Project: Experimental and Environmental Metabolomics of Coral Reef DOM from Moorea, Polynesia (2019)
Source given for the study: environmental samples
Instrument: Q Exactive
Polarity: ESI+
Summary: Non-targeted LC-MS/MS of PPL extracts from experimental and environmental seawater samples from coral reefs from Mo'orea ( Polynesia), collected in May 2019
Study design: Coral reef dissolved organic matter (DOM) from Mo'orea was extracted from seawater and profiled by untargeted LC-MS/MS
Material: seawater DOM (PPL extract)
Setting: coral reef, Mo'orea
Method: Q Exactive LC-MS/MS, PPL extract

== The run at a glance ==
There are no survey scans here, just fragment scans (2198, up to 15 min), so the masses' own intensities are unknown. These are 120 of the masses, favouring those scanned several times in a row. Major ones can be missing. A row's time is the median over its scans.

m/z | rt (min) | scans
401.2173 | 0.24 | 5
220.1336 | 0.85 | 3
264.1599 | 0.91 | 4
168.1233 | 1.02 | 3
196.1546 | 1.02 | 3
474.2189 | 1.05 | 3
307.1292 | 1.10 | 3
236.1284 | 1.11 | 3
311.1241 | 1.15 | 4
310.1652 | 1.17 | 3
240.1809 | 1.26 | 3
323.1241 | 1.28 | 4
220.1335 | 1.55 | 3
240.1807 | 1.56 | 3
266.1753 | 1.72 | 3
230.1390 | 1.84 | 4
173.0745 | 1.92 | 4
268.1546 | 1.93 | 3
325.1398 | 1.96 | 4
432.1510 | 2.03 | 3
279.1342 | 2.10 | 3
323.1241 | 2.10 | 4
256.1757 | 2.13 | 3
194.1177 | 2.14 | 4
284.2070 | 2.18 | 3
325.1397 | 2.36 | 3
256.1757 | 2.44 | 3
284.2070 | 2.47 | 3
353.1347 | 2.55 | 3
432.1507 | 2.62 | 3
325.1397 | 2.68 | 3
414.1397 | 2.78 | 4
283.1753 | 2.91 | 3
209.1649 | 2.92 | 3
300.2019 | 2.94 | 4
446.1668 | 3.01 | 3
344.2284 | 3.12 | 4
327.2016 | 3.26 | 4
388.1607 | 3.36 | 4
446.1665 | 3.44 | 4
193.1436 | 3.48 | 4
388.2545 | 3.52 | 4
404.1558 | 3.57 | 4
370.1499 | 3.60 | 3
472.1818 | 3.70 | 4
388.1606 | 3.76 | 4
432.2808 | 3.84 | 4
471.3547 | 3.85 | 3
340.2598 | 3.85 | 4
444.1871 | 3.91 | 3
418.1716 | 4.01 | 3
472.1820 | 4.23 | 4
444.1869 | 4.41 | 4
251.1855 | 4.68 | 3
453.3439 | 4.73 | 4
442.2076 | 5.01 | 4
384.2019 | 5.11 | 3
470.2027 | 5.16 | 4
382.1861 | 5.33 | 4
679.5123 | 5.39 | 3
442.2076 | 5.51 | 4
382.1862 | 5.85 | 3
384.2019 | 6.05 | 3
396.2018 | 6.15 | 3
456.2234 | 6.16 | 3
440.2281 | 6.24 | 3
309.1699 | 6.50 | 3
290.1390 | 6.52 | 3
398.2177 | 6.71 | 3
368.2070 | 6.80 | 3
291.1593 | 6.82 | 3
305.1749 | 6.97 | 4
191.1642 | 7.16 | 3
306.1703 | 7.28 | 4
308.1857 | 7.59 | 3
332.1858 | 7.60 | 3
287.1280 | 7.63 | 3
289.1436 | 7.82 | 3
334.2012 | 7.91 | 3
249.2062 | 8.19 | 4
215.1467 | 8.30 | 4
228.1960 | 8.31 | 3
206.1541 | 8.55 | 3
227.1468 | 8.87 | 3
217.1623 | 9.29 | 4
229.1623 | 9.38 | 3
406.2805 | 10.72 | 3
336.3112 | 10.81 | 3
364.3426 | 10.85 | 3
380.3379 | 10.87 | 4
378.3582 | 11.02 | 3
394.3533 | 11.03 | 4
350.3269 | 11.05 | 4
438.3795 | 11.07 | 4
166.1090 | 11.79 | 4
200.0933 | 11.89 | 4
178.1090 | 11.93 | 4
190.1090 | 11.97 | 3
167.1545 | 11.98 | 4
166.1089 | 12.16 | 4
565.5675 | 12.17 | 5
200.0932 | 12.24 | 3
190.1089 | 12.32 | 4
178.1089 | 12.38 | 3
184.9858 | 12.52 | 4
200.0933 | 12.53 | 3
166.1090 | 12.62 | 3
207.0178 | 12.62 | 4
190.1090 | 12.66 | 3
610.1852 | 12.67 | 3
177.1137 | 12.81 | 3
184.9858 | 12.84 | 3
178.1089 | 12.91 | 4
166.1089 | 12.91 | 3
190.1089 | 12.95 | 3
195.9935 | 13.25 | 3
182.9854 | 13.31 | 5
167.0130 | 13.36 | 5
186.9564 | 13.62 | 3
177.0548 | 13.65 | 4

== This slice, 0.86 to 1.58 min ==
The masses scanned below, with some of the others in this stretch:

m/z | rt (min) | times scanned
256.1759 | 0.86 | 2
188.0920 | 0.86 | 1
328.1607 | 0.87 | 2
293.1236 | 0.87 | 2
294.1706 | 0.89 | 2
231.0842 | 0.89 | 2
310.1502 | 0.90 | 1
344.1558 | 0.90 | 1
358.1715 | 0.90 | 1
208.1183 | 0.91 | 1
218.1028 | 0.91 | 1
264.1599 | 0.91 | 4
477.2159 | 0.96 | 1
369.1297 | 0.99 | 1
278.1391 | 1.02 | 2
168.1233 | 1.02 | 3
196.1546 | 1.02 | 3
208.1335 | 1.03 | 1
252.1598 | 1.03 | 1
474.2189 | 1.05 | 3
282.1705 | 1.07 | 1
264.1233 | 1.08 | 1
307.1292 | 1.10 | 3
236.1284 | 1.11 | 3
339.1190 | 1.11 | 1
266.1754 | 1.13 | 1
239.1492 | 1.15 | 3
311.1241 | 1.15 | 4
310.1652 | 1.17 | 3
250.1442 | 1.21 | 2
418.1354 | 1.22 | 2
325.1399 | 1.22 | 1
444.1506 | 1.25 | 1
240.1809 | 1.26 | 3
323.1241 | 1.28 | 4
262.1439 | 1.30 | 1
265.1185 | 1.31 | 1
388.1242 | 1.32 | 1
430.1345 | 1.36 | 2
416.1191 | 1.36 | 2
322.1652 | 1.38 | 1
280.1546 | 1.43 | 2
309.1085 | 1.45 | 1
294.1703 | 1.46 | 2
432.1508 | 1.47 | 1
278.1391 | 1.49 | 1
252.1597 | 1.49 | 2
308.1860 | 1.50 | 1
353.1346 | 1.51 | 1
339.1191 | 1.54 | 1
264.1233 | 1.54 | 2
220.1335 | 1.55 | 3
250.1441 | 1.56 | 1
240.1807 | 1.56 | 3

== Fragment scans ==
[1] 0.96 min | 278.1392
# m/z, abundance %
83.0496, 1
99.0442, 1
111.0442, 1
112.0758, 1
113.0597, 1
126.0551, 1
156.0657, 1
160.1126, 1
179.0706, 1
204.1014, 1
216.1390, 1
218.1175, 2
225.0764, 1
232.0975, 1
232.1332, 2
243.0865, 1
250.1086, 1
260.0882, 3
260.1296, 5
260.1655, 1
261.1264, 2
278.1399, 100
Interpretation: Ion formula C15H20NO4+; adduct and structure open.
Annotated peaks:
  m/z 83.0496 C5H7O+
  m/z 99.0442 C5H7O2+
  m/z 111.0442 C6H7O2+
  m/z 112.0758 C6H10NO+
  m/z 113.0597 C6H9O2+
  m/z 126.0551 C6H8NO2+
  m/z 156.0657 C7H10NO3+
  m/z 160.1126 C11H14N+
  m/z 179.0706 C10H11O3+ (loss of C5H9NO)
  m/z 204.1014 C12H14NO2+ (loss of C3H6O2)
  m/z 216.1390 C14H18NO+ (loss of CH2O3)
  m/z 218.1175 C13H16NO2+ (loss of C2H4O2)
  m/z 232.0975 C13H14NO3+ (loss of C2H6O)
  m/z 232.1332 C14H18NO2+ (loss of CH2O2)
  m/z 250.1086 C13H16NO4+ (loss of C2H4)
  m/z 278.1399 precursor

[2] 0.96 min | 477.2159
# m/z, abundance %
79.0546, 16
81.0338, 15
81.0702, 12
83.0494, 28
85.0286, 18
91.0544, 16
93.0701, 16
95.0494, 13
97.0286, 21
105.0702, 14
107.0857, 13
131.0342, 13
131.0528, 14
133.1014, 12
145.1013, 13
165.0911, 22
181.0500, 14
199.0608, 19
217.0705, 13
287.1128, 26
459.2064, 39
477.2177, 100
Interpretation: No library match. Ranked ion formulas (unconfirmed): C22H37O9S+, score 0.35. Neutral losses: H2O to 459.2064. Low-mass fragments fit 145.1013 C11H13+, 133.1014 C10H13+, 131.0342 C5H7O4+, 107.0857 C8H11+, 105.0702 C8H9+, 97.0286 C5H5O2+, 95.0494 C6H7O+, 93.0701 C7H9+, 91.0544 C7H7+, 85.0286 C4H5O2+, 83.0494 C5H7O+, 81.0702 C6H9+, 81.0338 C5H5O+, 79.0546 C6H7+. Often a marker: 91.0544 (benzyl or tropylium); isomers are possible.

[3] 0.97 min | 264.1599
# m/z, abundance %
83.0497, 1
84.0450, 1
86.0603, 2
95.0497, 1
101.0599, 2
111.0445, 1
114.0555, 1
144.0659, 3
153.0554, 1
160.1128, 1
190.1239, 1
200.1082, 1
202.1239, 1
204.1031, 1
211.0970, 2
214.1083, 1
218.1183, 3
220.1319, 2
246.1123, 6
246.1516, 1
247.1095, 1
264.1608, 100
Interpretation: Best ion formula, uncertain: C15H22NO3+.
Annotated peaks:
  m/z 83.0497 C5H7O+
  m/z 84.0450 C4H6NO+
  m/z 86.0603 C4H8NO+
  m/z 95.0497 C6H7O+
  m/z 101.0599 C5H9O2+
  m/z 111.0445 C6H7O2+
  m/z 114.0555 C5H8NO2+
  m/z 144.0659 C6H10NO3+
  m/z 153.0554 C8H9O3+
  m/z 160.1128 C11H14N+
  m/z 200.1082 C13H14NO+
  m/z 204.1031 C12H14NO2+ (loss of C3H8O)
  m/z 218.1183 C13H16NO2+ (loss of C2H6O)
  m/z 264.1608 precursor

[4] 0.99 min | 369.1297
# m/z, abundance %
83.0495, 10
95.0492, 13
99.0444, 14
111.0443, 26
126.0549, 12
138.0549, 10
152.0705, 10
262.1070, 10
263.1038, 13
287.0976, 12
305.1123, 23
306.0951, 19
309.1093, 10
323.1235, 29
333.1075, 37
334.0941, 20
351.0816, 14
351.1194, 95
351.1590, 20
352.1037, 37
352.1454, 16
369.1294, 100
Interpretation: Ion formula C16H21N2O8+; adduct and structure open. A better scan would help confirm this.
Annotated peaks:
  m/z 83.0495 C5H7O+
  m/z 95.0492 C6H7O+
  m/z 99.0444 C5H7O2+
  m/z 111.0443 C6H7O2+
  m/z 126.0549 C6H8NO2+
  m/z 138.0549 C7H8NO2+
  m/z 152.0705 C8H10NO2+
  m/z 262.1070 C14H16NO4+
  m/z 263.1038 C13H15N2O4+
  m/z 309.1093 C14H17N2O6+ (loss of C2H4O2)
  m/z 323.1235 C15H19N2O6+ (loss of CH2O2)
  m/z 333.1075 C16H17N2O6+ (loss of 2 H2O)
  m/z 351.1194 C16H19N2O7+ (loss of H2O)
  m/z 352.1037 C16H18NO8+ (loss of NH3)
  m/z 369.1294 precursor

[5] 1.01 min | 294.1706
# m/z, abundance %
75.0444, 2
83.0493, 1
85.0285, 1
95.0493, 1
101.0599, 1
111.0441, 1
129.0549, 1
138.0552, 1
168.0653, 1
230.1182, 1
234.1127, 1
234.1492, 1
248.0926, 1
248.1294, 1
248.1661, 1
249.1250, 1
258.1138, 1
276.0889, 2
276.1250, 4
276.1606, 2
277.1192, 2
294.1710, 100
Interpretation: Best ion formula, uncertain: C16H24NO4+.
Annotated peaks:
  m/z 75.0444 C3H7O2+
  m/z 83.0493 C5H7O+
  m/z 85.0285 C4H5O2+
  m/z 95.0493 C6H7O+
  m/z 101.0599 C5H9O2+
  m/z 111.0441 C6H7O2+
  m/z 129.0549 C6H9O3+
  m/z 138.0552 C7H8NO2+
  m/z 168.0653 C8H10NO3+
  m/z 230.1182 C14H16NO2+
  m/z 234.1127 C13H16NO3+ (loss of C3H8O)
  m/z 234.1492 C14H20NO2+ (loss of C2H4O2)
  m/z 248.1294 C14H18NO3+ (loss of C2H6O)
  m/z 276.1606 C16H22NO3+ (loss of H2O)
  m/z 294.1710 precursor

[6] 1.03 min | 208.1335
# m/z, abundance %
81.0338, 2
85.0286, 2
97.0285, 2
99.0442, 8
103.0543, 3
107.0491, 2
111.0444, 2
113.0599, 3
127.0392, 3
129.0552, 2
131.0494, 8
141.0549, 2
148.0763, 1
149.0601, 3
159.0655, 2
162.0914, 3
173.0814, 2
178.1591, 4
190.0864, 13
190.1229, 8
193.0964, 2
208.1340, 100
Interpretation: Ion formula C12H18NO2+; adduct and structure open.
Annotated peaks:
  m/z 81.0338 C5H5O+
  m/z 85.0286 C4H5O2+
  m/z 97.0285 C5H5O2+
  m/z 99.0442 C5H7O2+
  m/z 103.0543 C8H7+
  m/z 107.0491 C7H7O+
  m/z 111.0444 C6H7O2+ (loss of C6H11N)
  m/z 113.0599 C6H9O2+ (loss of C6H9N)
  m/z 131.0494 C9H7O+
  m/z 148.0763 C9H10NO+ (loss of C3H8O)
  m/z 149.0601 C9H9O2+ (loss of C3H9N)
  m/z 162.0914 C10H12NO+ (loss of C2H6O)
  m/z 190.1229 C12H16NO+ (loss of H2O)
  m/z 208.1340 precursor

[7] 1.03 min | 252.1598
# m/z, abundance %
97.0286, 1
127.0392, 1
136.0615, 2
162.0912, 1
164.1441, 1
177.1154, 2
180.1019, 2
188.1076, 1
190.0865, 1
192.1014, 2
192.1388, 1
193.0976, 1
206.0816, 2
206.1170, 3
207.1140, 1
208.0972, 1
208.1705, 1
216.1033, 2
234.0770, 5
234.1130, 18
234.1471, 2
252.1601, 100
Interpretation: Best ion formula, uncertain: C14H22NO3+.

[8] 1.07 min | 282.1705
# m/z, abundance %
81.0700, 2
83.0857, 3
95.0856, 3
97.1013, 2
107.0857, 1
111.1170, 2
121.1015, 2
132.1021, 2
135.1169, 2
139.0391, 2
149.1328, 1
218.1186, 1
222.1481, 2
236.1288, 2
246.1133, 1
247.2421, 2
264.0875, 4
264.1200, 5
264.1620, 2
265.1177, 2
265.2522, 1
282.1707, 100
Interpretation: Best ion formula, uncertain: C15H24NO4+.
Annotated peaks:
  m/z 81.0700 C6H9+
  m/z 83.0857 C6H11+
  m/z 95.0856 C7H11+
  m/z 97.1013 C7H13+
  m/z 107.0857 C8H11+
  m/z 111.1170 C8H15+
  m/z 121.1015 C9H13+
  m/z 132.1021 C6H14NO2+
  m/z 135.1169 C10H15+
  m/z 139.0391 C7H7O3+
  m/z 149.1328 C11H17+
  m/z 218.1186 C13H16NO2+
  m/z 236.1288 C13H18NO3+ (loss of C2H6O)
  m/z 282.1707 precursor

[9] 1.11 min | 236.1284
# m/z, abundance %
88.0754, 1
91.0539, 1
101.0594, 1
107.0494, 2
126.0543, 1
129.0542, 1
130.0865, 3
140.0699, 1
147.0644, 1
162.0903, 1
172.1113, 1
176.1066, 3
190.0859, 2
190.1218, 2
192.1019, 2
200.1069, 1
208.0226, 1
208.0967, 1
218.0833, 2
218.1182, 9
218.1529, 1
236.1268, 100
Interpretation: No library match. Ranked ion formulas (unconfirmed): C13H18NO3+, score 0.96. If right, neutral C13H17NO3, [M+H]+. Under C13H18NO3+: fragments: 218.1182 C13H16NO2+, 208.0967 C11H14NO3+, 200.1069 C13H14NO+, 192.1019 C11H14NO2+, 190.0859 C11H12NO2+, 176.1066 C11H14NO+, 172.1113 C12H14N+, 140.0699 C7H10NO2+, 130.0865 C6H12NO2+, 129.0542 C6H9O3+, 126.0543 C6H8NO2+, 107.0494 C7H7O+, 101.0594 C5H9O2+, 91.0539 C7H7+, 88.0754 C4H10NO+. Neutral losses: H2O to 218.1182, CH2O2 to 190.1218, C2H6O to 190.0859, C2H4O2 to 176.1066.

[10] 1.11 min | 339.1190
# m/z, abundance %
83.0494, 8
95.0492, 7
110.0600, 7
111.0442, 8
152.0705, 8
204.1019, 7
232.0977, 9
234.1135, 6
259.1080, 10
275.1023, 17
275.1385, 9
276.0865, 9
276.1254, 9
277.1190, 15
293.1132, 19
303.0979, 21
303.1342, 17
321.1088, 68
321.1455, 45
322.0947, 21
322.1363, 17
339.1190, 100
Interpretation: Likely formula C15H18N2O7 ([M+H]+, ion C15H19N2O7+).
Annotated peaks:
  m/z 83.0494 C5H7O+
  m/z 95.0492 C6H7O+
  m/z 110.0600 C6H8NO+
  m/z 111.0442 C6H7O2+
  m/z 152.0705 C8H10NO2+
  m/z 204.1019 C12H14NO2+
  m/z 232.0977 C13H14NO3+
  m/z 234.1135 C13H16NO3+
  m/z 259.1080 C14H15N2O3+ (loss of CH4O4)
  m/z 275.1023 C14H15N2O4+ (loss of CH2O2 + H2O)
  m/z 276.0865 C14H14NO5+ (loss of CH5NO2)
  m/z 277.1190 C14H17N2O4+ (loss of CH2O3)
  m/z 293.1132 C14H17N2O5+ (loss of CH2O2)
  m/z 303.0979 C15H15N2O5+ (loss of 2 H2O)
  m/z 321.1088 C15H17N2O6+ (loss of H2O)
  m/z 339.1190 precursor

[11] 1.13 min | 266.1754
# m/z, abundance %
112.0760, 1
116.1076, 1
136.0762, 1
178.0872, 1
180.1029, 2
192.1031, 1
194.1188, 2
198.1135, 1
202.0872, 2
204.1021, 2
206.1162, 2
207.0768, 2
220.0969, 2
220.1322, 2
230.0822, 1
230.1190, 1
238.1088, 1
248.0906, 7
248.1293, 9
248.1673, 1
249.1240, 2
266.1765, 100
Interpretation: Ion formula C15H24NO3+; adduct and structure open. A better scan would help confirm this.

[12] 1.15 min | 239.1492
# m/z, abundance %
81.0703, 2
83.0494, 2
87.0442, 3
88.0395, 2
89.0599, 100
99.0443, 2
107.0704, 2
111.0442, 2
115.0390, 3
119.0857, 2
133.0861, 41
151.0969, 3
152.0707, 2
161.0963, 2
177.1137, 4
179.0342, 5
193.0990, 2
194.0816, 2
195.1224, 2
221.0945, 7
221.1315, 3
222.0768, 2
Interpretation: Likely pentaethylene glycol, OCCOCCOCCOCCOCCO (C10H22O6, [M+H]+). Class: Organooxygen compounds.
Structure candidates for C10H22O6 [M+H]+, most likely first:
  pentaethylene glycol, OCCOCCOCCOCCOCCO (0.82)
  none of these (0.18)
Annotated peaks:
  m/z 89.0599 C4H9O2+ from *CCOCCO
  m/z 133.0861 C6H13O3+ from *CCOCCOCCO

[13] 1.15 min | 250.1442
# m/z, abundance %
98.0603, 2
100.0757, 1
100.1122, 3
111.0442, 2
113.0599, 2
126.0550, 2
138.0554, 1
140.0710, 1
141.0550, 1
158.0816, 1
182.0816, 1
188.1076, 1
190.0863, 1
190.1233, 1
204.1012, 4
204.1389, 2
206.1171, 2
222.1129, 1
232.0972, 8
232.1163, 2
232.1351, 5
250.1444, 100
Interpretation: Ion formula C14H20NO3+; adduct and structure open.
Annotated peaks:
  m/z 98.0603 C5H8NO+
  m/z 100.0757 C5H10NO+
  m/z 100.1122 C6H14N+
  m/z 111.0442 C6H7O2+
  m/z 113.0599 C6H9O2+
  m/z 126.0550 C6H8NO2+
  m/z 138.0554 C7H8NO2+
  m/z 140.0710 C7H10NO2+
  m/z 141.0550 C7H9O3+
  m/z 158.0816 C7H12NO3+ (loss of C7H8)
  m/z 182.0816 C9H12NO3+ (loss of C5H8)
  m/z 188.1076 C12H14NO+ (loss of C2H6O2)
  m/z 190.0863 C11H12NO2+ (loss of C3H8O)
  m/z 190.1233 C12H16NO+ (loss of C2H4O2)
  m/z 204.1012 C12H14NO2+ (loss of C2H6O)
  m/z 204.1389 C13H18NO+ (loss of CH2O2)
  m/z 206.1171 C12H16NO2+ (loss of C2H4O)
  m/z 222.1129 C12H16NO3+ (loss of C2H4)
  m/z 250.1444 precursor

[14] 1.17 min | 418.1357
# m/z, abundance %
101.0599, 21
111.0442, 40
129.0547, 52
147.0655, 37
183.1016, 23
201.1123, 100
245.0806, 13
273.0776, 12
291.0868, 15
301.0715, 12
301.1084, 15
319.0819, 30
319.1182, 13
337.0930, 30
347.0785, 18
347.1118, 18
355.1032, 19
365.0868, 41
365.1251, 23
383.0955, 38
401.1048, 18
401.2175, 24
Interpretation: Likely formula C17H20O11 ([M+NH4]+, ion C17H24NO11+).
Annotated peaks:
  m/z 101.0599 C5H9O2+
  m/z 111.0442 C6H7O2+
  m/z 129.0547 C6H9O3+
  m/z 147.0655 C6H11O4+
  m/z 183.1016 C10H15O3+
  m/z 201.1123 C10H17O4+
  m/z 245.0806 C14H13O4+
  m/z 291.0868 C15H15O6+
  m/z 301.0715 C16H13O6+
  m/z 319.0819 C16H15O7+
  m/z 337.0930 C16H17O8+
  m/z 355.1032 C16H19O9+ (loss of CH5NO2)
  m/z 365.0868 C17H17O9+ (loss of 2 H2O + NH3)

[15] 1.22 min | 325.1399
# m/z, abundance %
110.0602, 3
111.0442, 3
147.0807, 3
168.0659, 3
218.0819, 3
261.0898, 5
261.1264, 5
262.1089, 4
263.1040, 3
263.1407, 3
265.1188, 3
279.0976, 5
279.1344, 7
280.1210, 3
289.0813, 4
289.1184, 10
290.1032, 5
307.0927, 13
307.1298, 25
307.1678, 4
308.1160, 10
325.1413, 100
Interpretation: Likely formula C15H20N2O6 ([M+H]+, ion C15H21N2O6+).
Annotated peaks:
  m/z 110.0602 C6H8NO+
  m/z 111.0442 C6H7O2+
  m/z 147.0807 C10H11O+
  m/z 168.0659 C8H10NO3+
  m/z 218.0819 C12H12NO3+
  m/z 265.1188 C13H17N2O4+ (loss of C2H4O2)
  m/z 279.0976 C13H15N2O5+ (loss of C2H6O)
  m/z 279.1344 C14H19N2O4+ (loss of CH2O2)
  m/z 289.1184 C15H17N2O4+ (loss of 2 H2O)
  m/z 290.1032 C15H16NO5+ (loss of H2O + NH3)
  m/z 307.1298 C15H19N2O5+ (loss of H2O)
  m/z 325.1413 precursor

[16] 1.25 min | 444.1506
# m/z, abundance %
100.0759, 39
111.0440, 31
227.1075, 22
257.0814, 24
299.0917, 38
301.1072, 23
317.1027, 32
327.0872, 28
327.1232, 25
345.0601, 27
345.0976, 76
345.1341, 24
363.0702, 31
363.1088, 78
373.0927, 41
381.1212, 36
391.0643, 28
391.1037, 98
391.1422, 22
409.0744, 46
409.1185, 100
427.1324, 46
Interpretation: Ion formula C19H26NO11+; adduct and structure open.
Annotated peaks:
  m/z 111.0440 C6H7O2+
  m/z 227.1075 C15H15O2+
  m/z 299.0917 C17H15O5+
  m/z 301.1072 C17H17O5+
  m/z 317.1027 C17H17O6+
  m/z 327.0872 C18H15O6+
  m/z 345.0601 C17H13O8+
  m/z 345.0976 C18H17O7+
  m/z 363.1088 C18H19O8+
  m/z 373.0927 C19H17O8+
  m/z 391.1037 C19H19O9+ (loss of 2 H2O + NH3)

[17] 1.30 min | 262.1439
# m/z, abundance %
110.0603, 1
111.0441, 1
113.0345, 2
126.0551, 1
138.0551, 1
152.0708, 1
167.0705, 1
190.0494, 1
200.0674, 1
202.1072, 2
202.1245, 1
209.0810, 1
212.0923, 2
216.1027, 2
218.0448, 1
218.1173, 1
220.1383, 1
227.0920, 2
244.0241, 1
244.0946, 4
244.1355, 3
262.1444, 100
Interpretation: Best ion formula, uncertain: C15H20NO3+. A better scan would help confirm this.

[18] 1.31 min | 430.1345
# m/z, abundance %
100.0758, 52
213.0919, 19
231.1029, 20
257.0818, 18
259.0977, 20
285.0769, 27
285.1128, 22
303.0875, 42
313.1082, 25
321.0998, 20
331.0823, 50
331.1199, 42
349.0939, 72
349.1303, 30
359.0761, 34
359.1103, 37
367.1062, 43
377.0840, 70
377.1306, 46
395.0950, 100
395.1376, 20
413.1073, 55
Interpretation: Ion formula C18H24NO11+; adduct and structure open.

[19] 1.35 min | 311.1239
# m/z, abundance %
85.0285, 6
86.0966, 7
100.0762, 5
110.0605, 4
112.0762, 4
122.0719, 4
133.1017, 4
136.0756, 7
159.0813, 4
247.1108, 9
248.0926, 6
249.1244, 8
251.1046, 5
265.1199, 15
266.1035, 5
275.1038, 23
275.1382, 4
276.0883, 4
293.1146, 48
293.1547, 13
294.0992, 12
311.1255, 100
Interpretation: Likely formula C14H18N2O6 ([M+H]+, ion C14H19N2O6+).

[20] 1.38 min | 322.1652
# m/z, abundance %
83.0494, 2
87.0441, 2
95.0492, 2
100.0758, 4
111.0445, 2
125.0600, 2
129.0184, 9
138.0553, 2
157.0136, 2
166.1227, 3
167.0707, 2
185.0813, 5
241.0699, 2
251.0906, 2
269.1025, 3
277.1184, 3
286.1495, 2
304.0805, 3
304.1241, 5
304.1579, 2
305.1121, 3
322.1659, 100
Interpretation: Best ion formula, uncertain: C17H24NO5+.
Annotated peaks:
  m/z 83.0494 C5H7O+
  m/z 87.0441 C4H7O2+
  m/z 95.0492 C6H7O+
  m/z 100.0758 C5H10NO+
  m/z 111.0445 C6H7O2+
  m/z 125.0600 C7H9O2+
  m/z 129.0184 C5H5O4+
  m/z 138.0553 C7H8NO2+
  m/z 157.0136 C6H5O5+
  m/z 166.1227 C10H16NO+
  m/z 167.0707 C9H11O3+
  m/z 185.0813 C9H13O4+
  m/z 322.1659 precursor

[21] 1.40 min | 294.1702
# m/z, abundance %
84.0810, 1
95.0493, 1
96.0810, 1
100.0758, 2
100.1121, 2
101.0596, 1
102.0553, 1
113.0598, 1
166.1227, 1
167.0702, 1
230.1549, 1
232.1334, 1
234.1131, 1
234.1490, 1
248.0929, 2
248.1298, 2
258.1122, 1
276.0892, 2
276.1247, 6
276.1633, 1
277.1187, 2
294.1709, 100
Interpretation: Best ion formula, uncertain: C16H24NO4+.
Annotated peaks:
  m/z 84.0810 C5H10N+
  m/z 95.0493 C6H7O+
  m/z 96.0810 C6H10N+
  m/z 100.0758 C5H10NO+
  m/z 100.1121 C6H14N+
  m/z 101.0596 C5H9O2+
  m/z 102.0553 C4H8NO2+
  m/z 113.0598 C6H9O2+
  m/z 166.1227 C10H16NO+
  m/z 167.0702 C9H11O3+
  m/z 230.1549 C15H20NO+ (loss of CH2O2 + H2O)
  m/z 232.1334 C14H18NO2+ (loss of C2H6O2)
  m/z 234.1131 C13H16NO3+ (loss of C3H8O)
  m/z 234.1490 C14H20NO2+ (loss of C2H4O2)
  m/z 294.1709 precursor

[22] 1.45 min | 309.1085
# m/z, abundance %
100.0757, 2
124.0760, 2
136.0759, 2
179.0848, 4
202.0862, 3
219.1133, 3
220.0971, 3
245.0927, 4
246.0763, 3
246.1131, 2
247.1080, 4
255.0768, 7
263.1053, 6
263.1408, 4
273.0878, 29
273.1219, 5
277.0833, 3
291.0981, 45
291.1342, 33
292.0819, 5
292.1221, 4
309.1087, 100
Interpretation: Likely formula C14H16N2O6 ([M+H]+, ion C14H17N2O6+).
Annotated peaks:
  m/z 100.0757 C5H10NO+
  m/z 124.0760 C7H10NO+
  m/z 136.0759 C8H10NO+
  m/z 202.0862 C12H12NO2+
  m/z 219.1133 C12H15N2O2+ (loss of C2H2O4)
  m/z 220.0971 C12H14NO3+ (loss of C2H3NO3)
  m/z 245.0927 C13H13N2O3+ (loss of CH2O2 + H2O)
  m/z 246.0763 C13H12NO4+ (loss of CH5NO2)
  m/z 247.1080 C13H15N2O3+ (loss of CH2O3)
  m/z 255.0768 C14H11N2O3+ (loss of 3 H2O)
  m/z 273.0878 C14H13N2O4+ (loss of 2 H2O)
  m/z 291.0981 C14H15N2O5+ (loss of H2O)
  m/z 292.0819 C14H14NO6+ (loss of NH3)
  m/z 309.1087 precursor

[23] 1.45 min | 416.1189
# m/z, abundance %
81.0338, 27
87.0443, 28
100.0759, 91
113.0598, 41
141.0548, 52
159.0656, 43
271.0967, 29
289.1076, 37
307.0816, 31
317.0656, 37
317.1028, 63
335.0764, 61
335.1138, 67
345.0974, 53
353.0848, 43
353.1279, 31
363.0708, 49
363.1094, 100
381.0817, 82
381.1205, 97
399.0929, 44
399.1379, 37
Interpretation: Ion formula C17H22NO11+; adduct and structure open.
Annotated peaks:
  m/z 81.0338 C5H5O+
  m/z 87.0443 C4H7O2+
  m/z 113.0598 C6H9O2+
  m/z 141.0548 C7H9O3+
  m/z 159.0656 C7H11O4+
  m/z 271.0967 C16H15O4+
  m/z 289.1076 C16H17O5+
  m/z 307.0816 C15H15O7+
  m/z 317.0656 C16H13O7+
  m/z 335.0764 C16H15O8+
  m/z 363.0708 C17H15O9+ (loss of 2 H2O + NH3)
  m/z 381.0817 C17H17O10+ (loss of H2O + NH3)
  m/z 399.0929 C17H19O11+ (loss of NH3)

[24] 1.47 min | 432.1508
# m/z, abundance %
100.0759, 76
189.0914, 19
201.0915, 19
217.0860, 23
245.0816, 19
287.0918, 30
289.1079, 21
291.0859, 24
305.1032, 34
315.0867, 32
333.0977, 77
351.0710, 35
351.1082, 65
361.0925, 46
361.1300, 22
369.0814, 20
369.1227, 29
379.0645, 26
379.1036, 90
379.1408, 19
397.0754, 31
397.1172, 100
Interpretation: Ion formula C18H26NO11+; adduct and structure open.
Annotated peaks:
  m/z 189.0914 C12H13O2+
  m/z 201.0915 C13H13O2+
  m/z 217.0860 C13H13O3+
  m/z 287.0918 C16H15O5+
  m/z 289.1079 C16H17O5+
  m/z 291.0859 C15H15O6+
  m/z 305.1032 C16H17O6+
  m/z 315.0867 C17H15O6+
  m/z 333.0977 C17H17O7+
  m/z 351.0710 C16H15O9+
  m/z 351.1082 C17H19O8+
  m/z 361.0925 C18H17O8+
  m/z 369.0814 C16H17O10+
  m/z 379.1036 C18H19O9+ (loss of 2 H2O + NH3)

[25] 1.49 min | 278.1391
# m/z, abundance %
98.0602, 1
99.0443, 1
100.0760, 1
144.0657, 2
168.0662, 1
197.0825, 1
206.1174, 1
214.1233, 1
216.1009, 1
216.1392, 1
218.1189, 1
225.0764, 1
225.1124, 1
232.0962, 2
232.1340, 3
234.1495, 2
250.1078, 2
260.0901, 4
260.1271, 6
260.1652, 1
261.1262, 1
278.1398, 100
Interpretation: Ion formula C15H20NO4+; adduct and structure open.
Structure candidates for C15H19NO4 [M+H]+, most likely first:
  O=C(O)CCCC(NCC=Cc1ccccc1)C(=O)O (0.19)
  none of these (0.81)
Annotated peaks:
  m/z 98.0602 C5H8NO+
  m/z 99.0443 C5H7O2+
  m/z 100.0760 C5H10NO+
  m/z 144.0657 C6H10NO3+
  m/z 168.0662 C8H10NO3+
  m/z 206.1174 C12H16NO2+ (loss of C3H4O2)
  m/z 214.1233 C14H16NO+ (loss of CH2O2 + H2O)
  m/z 216.1392 C14H18NO+ (loss of CH2O3)
  m/z 225.1124 C12H17O4+ (loss of C3H3N)
  m/z 232.0962 C13H14NO3+ (loss of C2H6O)
  m/z 232.1340 C14H18NO2+ (loss of CH2O2)
  m/z 234.1495 C14H20NO2+ (loss of CO2)
  m/z 250.1078 C13H16NO4+ (loss of C2H4)
  m/z 278.1398 precursor

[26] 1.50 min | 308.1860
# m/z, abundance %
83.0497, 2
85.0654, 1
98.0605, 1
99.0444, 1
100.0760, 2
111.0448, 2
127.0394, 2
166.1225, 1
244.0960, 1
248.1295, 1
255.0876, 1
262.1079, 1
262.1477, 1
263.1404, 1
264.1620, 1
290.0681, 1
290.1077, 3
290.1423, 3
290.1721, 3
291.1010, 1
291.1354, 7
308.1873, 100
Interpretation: Best ion formula, uncertain: C17H26NO4+. This ion alone may not settle the call.

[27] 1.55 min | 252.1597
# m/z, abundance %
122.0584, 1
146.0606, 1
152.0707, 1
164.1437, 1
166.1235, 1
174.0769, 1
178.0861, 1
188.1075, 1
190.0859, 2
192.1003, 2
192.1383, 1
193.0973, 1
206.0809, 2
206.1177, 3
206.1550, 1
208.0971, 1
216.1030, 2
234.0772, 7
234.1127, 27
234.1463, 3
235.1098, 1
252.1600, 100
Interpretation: Best ion formula, uncertain: C14H22NO3+.

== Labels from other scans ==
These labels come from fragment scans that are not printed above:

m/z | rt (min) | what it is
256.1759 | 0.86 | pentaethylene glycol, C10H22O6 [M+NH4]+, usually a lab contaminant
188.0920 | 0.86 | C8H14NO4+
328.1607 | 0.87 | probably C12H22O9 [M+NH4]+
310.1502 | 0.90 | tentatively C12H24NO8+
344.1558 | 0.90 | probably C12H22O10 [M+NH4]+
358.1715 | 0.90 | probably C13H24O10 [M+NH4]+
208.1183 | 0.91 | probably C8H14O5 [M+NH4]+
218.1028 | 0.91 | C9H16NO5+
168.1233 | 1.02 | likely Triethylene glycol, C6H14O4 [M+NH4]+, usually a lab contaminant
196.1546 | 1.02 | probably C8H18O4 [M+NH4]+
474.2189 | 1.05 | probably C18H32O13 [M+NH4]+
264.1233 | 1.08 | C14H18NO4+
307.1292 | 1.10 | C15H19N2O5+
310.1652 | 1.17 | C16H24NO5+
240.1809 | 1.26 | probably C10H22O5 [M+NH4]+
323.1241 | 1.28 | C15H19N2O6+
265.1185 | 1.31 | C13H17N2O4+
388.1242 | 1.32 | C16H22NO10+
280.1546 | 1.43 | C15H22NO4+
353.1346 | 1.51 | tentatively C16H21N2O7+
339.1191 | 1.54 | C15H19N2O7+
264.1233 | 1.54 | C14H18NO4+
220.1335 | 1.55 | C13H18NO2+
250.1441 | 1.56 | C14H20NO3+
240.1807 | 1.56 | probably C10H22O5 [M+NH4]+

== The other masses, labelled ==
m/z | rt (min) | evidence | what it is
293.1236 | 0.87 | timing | probably [M+H-H2O]+ of the molecule that gives 328.1607 (C12H22O9)
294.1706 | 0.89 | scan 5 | tentatively C16H24NO4+
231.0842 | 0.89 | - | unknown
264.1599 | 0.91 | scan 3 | tentatively C15H22NO3+
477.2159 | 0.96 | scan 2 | unknown
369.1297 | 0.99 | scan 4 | probably C16H21N2O8+
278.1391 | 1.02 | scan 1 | C15H20NO4+
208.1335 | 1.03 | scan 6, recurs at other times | C12H18NO2+ (perhaps background, or a peak's tail)
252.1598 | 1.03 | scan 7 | tentatively C14H22NO3+
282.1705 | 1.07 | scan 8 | tentatively C15H24NO4+
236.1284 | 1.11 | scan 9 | unknown
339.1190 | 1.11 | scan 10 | probably C15H18N2O7 [M+H]+
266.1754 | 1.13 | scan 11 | probably C15H24NO3+
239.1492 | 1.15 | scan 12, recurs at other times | likely pentaethylene glycol, C10H22O6 [M+H]+, usually a lab contaminant (perhaps background, or a peak's tail)
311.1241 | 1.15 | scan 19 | probably C14H18N2O6 [M+H]+
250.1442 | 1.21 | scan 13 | C14H20NO3+
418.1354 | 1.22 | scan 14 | probably C17H20O11 [M+NH4]+
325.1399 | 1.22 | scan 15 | probably C15H20N2O6 [M+H]+
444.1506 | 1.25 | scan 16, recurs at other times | C19H26NO11+ (perhaps background, or a peak's tail)
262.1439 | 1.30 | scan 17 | tentatively C15H20NO3+
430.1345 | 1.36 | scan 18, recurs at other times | probably C18H24NO11+ (perhaps background, or a peak's tail)
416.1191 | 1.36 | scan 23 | C17H22NO11+
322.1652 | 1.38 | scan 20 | tentatively C17H24NO5+
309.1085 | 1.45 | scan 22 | probably C14H16N2O6 [M+H]+
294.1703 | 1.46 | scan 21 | tentatively C16H24NO4+
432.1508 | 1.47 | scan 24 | C18H26NO11+
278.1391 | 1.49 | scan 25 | C15H20NO4+
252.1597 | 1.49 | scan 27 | tentatively C14H22NO3+
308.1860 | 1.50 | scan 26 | tentatively C17H26NO4+

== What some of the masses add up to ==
- At 0.87 min, 2 masses probably come from one molecule, C12H22O9: 328.1607 [M+NH4]+ and 293.1236 [M+H-H2O]+.